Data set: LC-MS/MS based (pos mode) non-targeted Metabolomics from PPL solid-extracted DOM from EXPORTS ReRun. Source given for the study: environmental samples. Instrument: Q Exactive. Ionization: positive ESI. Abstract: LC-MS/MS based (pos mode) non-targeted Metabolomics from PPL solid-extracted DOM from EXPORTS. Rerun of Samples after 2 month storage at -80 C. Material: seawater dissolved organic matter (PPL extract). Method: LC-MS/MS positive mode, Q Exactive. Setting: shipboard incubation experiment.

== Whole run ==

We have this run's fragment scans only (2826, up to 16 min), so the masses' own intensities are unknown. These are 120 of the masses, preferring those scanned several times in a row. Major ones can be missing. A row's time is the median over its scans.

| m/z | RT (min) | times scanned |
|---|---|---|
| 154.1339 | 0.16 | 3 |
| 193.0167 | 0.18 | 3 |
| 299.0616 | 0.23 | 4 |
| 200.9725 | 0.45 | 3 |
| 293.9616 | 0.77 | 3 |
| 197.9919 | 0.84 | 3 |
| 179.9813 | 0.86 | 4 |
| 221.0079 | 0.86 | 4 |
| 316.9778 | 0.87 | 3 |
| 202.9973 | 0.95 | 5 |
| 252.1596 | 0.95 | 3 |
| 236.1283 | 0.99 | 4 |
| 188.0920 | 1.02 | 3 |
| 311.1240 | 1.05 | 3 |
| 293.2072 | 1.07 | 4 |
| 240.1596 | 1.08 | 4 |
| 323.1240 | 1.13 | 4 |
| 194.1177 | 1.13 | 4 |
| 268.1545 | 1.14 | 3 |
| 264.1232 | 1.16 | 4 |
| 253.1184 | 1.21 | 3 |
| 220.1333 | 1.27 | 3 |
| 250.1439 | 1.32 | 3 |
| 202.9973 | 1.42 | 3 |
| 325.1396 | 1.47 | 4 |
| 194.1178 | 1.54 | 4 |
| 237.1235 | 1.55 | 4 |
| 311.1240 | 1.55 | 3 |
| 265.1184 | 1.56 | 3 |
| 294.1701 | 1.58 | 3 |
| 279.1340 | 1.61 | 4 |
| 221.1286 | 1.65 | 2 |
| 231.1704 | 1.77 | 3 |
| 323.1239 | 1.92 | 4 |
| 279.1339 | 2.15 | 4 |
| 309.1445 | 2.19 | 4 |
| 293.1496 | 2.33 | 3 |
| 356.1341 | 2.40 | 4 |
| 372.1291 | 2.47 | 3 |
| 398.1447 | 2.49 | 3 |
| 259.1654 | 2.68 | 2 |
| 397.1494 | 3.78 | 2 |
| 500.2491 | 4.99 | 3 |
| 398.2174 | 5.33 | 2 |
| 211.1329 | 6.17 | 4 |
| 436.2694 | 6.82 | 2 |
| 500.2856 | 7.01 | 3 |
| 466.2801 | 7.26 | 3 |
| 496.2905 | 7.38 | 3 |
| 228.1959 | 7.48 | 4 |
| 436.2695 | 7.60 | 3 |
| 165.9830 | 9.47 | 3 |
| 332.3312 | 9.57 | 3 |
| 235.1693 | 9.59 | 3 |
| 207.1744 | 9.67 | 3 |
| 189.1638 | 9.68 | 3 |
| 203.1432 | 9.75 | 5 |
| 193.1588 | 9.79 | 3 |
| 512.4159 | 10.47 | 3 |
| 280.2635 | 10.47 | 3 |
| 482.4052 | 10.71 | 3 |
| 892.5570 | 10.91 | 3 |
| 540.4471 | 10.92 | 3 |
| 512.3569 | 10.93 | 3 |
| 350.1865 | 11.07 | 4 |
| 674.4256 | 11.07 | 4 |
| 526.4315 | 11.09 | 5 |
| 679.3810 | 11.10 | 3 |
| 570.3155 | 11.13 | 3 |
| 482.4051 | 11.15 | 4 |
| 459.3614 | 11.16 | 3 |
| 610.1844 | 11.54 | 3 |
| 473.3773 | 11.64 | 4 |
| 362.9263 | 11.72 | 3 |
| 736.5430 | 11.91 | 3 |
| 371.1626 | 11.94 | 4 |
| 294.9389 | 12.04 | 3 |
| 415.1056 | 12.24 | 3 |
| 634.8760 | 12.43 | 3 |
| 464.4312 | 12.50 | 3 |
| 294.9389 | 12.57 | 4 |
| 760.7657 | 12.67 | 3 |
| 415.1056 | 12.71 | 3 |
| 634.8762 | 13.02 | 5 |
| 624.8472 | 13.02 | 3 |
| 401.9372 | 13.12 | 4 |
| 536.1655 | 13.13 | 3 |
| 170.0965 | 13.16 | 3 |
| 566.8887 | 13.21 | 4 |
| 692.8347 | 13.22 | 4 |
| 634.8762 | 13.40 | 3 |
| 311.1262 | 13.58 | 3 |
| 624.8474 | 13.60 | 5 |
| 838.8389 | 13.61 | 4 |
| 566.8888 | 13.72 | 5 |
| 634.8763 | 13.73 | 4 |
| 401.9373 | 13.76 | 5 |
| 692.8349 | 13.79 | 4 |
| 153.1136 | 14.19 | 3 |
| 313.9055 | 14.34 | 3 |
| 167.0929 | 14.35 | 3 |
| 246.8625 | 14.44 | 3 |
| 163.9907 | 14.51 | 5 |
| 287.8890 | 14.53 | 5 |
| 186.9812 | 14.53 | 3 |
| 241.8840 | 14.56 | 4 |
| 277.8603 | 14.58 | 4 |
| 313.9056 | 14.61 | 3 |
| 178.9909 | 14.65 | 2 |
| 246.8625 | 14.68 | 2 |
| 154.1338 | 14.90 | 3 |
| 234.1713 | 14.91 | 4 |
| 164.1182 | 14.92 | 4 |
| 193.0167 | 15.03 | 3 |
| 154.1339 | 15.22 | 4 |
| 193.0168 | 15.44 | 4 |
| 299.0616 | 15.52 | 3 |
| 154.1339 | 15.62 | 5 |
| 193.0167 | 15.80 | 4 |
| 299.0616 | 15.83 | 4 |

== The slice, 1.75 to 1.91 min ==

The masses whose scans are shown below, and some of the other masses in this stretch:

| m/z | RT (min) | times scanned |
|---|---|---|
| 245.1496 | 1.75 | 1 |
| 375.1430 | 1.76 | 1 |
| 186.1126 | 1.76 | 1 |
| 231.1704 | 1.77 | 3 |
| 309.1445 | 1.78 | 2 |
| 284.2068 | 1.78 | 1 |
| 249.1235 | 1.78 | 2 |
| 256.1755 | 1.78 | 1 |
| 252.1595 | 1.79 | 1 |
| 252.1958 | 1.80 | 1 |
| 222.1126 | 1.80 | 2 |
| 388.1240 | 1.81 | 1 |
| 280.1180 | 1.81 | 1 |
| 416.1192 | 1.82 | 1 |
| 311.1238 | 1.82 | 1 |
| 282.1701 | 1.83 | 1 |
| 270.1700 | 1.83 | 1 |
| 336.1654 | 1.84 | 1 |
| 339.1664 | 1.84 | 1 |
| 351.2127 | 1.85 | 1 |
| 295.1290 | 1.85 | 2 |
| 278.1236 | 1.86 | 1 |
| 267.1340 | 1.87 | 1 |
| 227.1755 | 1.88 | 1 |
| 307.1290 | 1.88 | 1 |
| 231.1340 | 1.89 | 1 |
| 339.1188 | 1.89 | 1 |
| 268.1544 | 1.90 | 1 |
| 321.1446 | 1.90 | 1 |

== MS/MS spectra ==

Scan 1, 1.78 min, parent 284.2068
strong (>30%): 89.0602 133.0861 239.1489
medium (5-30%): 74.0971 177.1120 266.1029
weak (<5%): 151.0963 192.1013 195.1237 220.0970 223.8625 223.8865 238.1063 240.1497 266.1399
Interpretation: [M+NH4]+ of C12H26O6; best candidate, uncertain: 3,6,9,12,15-Pentaoxaheptadecan-1-ol, CCOCCOCCOCCOCCOCCO.
Chance of each structure for C12H26O6 [M+NH4]+:
  3,6,9,12,15-Pentaoxaheptadecan-1-ol, CCOCCOCCOCCOCCOCCO: 0.53
  none of these: 0.47
Peaks:
  89.0602 = C4H9O2+
  133.0861 = C6H13O3+
  239.1489 = C10H23O6+ (loss of C2H7N)

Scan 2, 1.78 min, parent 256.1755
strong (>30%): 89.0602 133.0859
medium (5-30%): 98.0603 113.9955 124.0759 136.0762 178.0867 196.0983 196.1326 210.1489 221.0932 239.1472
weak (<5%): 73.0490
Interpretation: Likely pentaethylene glycol, OCCOCCOCCOCCOCCO (C10H22O6, [M+NH4]+). Likely class: Organooxygen compounds.
Chance of each structure for C10H22O6 [M+NH4]+:
  pentaethylene glycol, OCCOCCOCCOCCOCCO: 0.87
  none of these: 0.13
Peaks:
  89.0602 = C4H9O2+ (piece *CCOCCO)
  133.0859 = C6H13O3+ (piece *CCOCCOCCO)

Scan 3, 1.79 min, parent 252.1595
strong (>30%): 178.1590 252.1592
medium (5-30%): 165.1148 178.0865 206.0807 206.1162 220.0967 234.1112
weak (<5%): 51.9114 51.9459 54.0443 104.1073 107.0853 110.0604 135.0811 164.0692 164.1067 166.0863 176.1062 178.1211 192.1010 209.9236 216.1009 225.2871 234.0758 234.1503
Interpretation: Best ion formula, uncertain: C14H22NO3+.
Peaks:
  104.1073 = C5H14NO+
  107.0853 = C8H11+
  110.0604 = C6H8NO+
  135.0811 = C9H11O+
  164.1067 = C10H14NO+ (loss of C4H8O2)
  165.1148 = C10H15NO+•
  166.0863 = C9H12NO2+ (loss of C5H10O)
  178.0865 = C10H12NO2+ (loss of C4H10O)
  178.1590 = C12H20N+ (loss of C2H2O3)
  234.1503 = C14H20NO2+ (loss of H2O)
  252.1592 = C14H22NO3+ precursor

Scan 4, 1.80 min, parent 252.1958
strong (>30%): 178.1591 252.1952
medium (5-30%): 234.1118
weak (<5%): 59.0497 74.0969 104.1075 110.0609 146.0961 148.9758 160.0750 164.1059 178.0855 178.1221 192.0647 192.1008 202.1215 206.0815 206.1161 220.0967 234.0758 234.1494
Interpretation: Best ion formula, uncertain: C15H26NO2+.
Peaks:
  59.0497 = C3H7O+
  74.0969 = C4H12N+
  104.1075 = C5H14NO+
  110.0609 = C6H8NO+
  178.1221 = C11H16NO+ (loss of C4H10O)
  178.1591 = C12H20N+ (loss of C3H6O2)
  252.1952 = C15H26NO2+ precursor

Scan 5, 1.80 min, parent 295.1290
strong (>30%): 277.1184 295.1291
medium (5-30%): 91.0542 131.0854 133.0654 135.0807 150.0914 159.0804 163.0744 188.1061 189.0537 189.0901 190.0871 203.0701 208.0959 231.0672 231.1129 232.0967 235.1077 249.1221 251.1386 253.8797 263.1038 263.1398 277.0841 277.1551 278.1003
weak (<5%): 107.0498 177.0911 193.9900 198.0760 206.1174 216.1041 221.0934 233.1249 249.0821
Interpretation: Ion formula C14H19N2O5+; adduct and structure open.
Peaks:
  91.0542 = C7H7+
  107.0498 = C7H7O+
  131.0854 = C10H11+
  133.0654 = C9H9O+
  135.0807 = C9H11O+
  150.0914 = C9H12NO+
  159.0804 = C11H11O+
  177.0911 = C11H13O2+
  190.0871 = C11H12NO2+
  198.0760 = C9H12NO4+ (loss of C5H7NO)
  203.0701 = C12H11O3+ (loss of C2H8N2O2)
  206.1174 = C12H16NO2+ (loss of C2H3NO3)
  221.0934 = C11H13N2O3+ (loss of C3H6O2)
  231.1129 = C13H15N2O2+ (loss of CH2O2 + H2O)
  232.0967 = C13H14NO3+ (loss of CH5NO2)
  235.1077 = C12H15N2O3+ (loss of C2H4O2)
  263.1038 = C13H15N2O4+ (loss of CH4O)
  277.1184 = C14H17N2O4+ (loss of H2O)
  295.1291 = C14H19N2O5+ precursor

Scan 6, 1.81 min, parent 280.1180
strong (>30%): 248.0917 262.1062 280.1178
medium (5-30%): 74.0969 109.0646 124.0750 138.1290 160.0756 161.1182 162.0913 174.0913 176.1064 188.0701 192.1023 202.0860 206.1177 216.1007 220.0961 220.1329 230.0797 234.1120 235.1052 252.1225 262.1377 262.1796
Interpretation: Ion formula C14H18NO5+; adduct and structure open.

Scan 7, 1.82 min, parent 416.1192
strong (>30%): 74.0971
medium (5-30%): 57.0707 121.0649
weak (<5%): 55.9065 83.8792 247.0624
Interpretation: Candidate ion formulas, none certain: C17H22NO11+, score 0.47. Small ions: 121.0649 C8H9O+, 74.0971 C4H12N+.

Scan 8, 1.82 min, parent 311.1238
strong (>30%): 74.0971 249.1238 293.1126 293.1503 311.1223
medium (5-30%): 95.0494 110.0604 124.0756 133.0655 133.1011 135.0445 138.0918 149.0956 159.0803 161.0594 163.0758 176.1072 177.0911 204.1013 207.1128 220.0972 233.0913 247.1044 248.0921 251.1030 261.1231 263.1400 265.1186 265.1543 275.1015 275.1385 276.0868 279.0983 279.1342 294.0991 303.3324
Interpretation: Mass differences fit NH3 to 294.0991, CH4O to 279.0983, H2O + NH3 to 276.0868, CH2O2 to 265.1186. Small ions: 138.0918 C8H12NO+, 133.1011 C10H13+, 124.0756 C7H10NO+, 110.0604 C6H8NO+, 95.0494 C6H7O+, 74.0971 C4H12N+.

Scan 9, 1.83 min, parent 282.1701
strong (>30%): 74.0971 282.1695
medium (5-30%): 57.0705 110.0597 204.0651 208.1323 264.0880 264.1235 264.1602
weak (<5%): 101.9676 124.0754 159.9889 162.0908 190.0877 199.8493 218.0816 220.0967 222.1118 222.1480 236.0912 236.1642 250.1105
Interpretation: Ion formula C15H24NO4+; adduct and structure open.
Peaks:
  57.0705 = C4H9+
  74.0971 = C4H12N+
  110.0597 = C6H8NO+
  124.0754 = C7H10NO+
  220.0967 = C12H14NO3+
  236.1642 = C14H22NO2+ (loss of CH2O2)
  264.1602 = C15H22NO3+ (loss of H2O)
  282.1695 = C15H24NO4+ precursor

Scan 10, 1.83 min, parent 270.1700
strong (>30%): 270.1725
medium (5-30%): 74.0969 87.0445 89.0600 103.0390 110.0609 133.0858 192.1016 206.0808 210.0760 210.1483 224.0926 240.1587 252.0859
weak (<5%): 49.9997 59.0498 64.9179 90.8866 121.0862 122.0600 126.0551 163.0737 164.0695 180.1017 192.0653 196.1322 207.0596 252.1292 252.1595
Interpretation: Mass differences fit H2O to 252.1595, C2H4O2 to 210.1483. Small ions: 133.0858 C6H13O3+, 126.0551 C6H8NO2+, 122.0600 C7H8NO+, 121.0862 C5H13O3+, 103.0390 C4H7O3+, 89.0600 C4H9O2+, 87.0445 C4H7O2+, 74.0969 C4H12N+, 59.0498 C3H7O+. Possible markers: 133.0858 (polyethylene glycol unit), 89.0600 (polyethylene glycol unit).

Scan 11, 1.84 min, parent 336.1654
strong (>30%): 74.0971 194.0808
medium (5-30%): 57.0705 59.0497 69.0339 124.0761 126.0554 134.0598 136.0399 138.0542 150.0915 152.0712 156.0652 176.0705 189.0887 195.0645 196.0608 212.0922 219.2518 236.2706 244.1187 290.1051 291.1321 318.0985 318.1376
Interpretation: C14H26NO8+; most likely C14H25NO8 as [M+H]+. No structure assigned.
Peaks:
  57.0705 = C4H9+
  59.0497 = C3H7O+
  69.0339 = C4H5O+
  74.0971 = C4H12N+
  124.0761 = C7H10NO+
  126.0554 = C6H8NO2+
  134.0598 = C8H8NO+
  136.0399 = C7H6NO2+
  150.0915 = C9H12NO+
  152.0712 = C8H10NO2+
  156.0652 = C7H10NO3+
  176.0705 = C10H10NO2+
  244.1187 = C11H18NO5+ (loss of C3H8O3)

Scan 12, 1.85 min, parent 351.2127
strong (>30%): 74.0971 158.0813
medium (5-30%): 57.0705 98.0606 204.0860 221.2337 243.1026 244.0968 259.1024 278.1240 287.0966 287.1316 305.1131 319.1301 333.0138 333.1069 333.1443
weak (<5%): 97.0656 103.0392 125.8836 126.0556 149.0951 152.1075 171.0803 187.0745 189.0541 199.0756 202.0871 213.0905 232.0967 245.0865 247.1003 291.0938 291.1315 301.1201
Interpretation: Candidate ion formulas, none certain: C15H31N2O7+, score 0.35. Small ions: 158.0813 C7H12NO3+, 98.0606 C5H8NO+, 74.0971 C4H12N+.

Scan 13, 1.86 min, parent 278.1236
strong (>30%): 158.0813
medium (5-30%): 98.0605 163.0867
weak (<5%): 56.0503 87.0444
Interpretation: C11H20NO7+; most likely C11H19NO7 as [M+H]+. No structure assigned.
Peaks:
  98.0605 = C5H8NO+
  158.0813 = C7H12NO3+

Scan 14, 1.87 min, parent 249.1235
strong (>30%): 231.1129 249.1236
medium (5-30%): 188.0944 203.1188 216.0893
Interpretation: C13H17N2O3+; most likely C13H16N2O3 as [M+H]+. No structure assigned.
Peaks:
  203.1188 = C12H15N2O+ (loss of CH2O2)
  216.0893 = C12H12N2O2+•
  231.1129 = C13H15N2O2+ (loss of H2O)
  249.1236 = C13H17N2O3+ precursor

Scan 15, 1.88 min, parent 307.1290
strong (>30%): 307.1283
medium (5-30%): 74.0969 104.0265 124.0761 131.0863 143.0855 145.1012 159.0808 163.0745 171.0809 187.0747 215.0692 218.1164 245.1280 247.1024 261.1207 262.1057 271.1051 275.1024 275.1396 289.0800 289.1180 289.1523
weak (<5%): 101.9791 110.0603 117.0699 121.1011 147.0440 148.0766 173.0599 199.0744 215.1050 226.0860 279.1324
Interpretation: Best ion formula, uncertain: C15H19N2O5+.

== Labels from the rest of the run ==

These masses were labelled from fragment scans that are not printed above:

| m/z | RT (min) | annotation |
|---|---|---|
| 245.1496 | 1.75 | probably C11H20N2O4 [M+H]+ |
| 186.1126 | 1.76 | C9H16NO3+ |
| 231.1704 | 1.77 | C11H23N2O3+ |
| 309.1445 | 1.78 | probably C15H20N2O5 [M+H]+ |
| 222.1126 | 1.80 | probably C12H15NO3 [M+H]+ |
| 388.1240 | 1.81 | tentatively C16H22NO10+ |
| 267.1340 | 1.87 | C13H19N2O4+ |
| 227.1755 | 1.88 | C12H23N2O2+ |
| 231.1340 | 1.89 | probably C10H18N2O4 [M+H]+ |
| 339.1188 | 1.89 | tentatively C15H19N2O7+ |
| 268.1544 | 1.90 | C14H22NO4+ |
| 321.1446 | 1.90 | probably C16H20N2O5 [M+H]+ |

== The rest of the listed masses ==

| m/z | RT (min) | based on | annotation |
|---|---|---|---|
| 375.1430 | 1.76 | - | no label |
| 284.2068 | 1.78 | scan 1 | tentatively 3,6,9,12,15-Pentaoxaheptadecan-1-ol, C12H26O6 [M+NH4]+, usually a lab contaminant |
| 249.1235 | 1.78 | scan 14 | probably C13H16N2O3 [M+H]+ |
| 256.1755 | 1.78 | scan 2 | likely pentaethylene glycol, C10H22O6 [M+NH4]+, usually a lab contaminant |
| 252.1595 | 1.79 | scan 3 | tentatively C14H22NO3+ |
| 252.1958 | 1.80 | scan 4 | tentatively C15H26NO2+ |
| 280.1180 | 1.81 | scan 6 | probably C14H18NO5+ |
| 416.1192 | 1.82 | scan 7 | no label |
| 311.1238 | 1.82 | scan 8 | no label |
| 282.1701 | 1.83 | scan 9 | C15H24NO4+ |
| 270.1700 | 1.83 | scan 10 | no label |
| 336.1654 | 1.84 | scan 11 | probably C14H25NO8 [M+H]+ |
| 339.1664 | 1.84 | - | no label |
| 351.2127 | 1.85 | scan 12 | no label |
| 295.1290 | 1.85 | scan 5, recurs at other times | C14H19N2O5+ (perhaps background, or a peak's tail) |
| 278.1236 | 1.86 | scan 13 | probably C11H19NO7 [M+H]+ |
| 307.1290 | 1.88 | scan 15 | tentatively C15H19N2O5+ |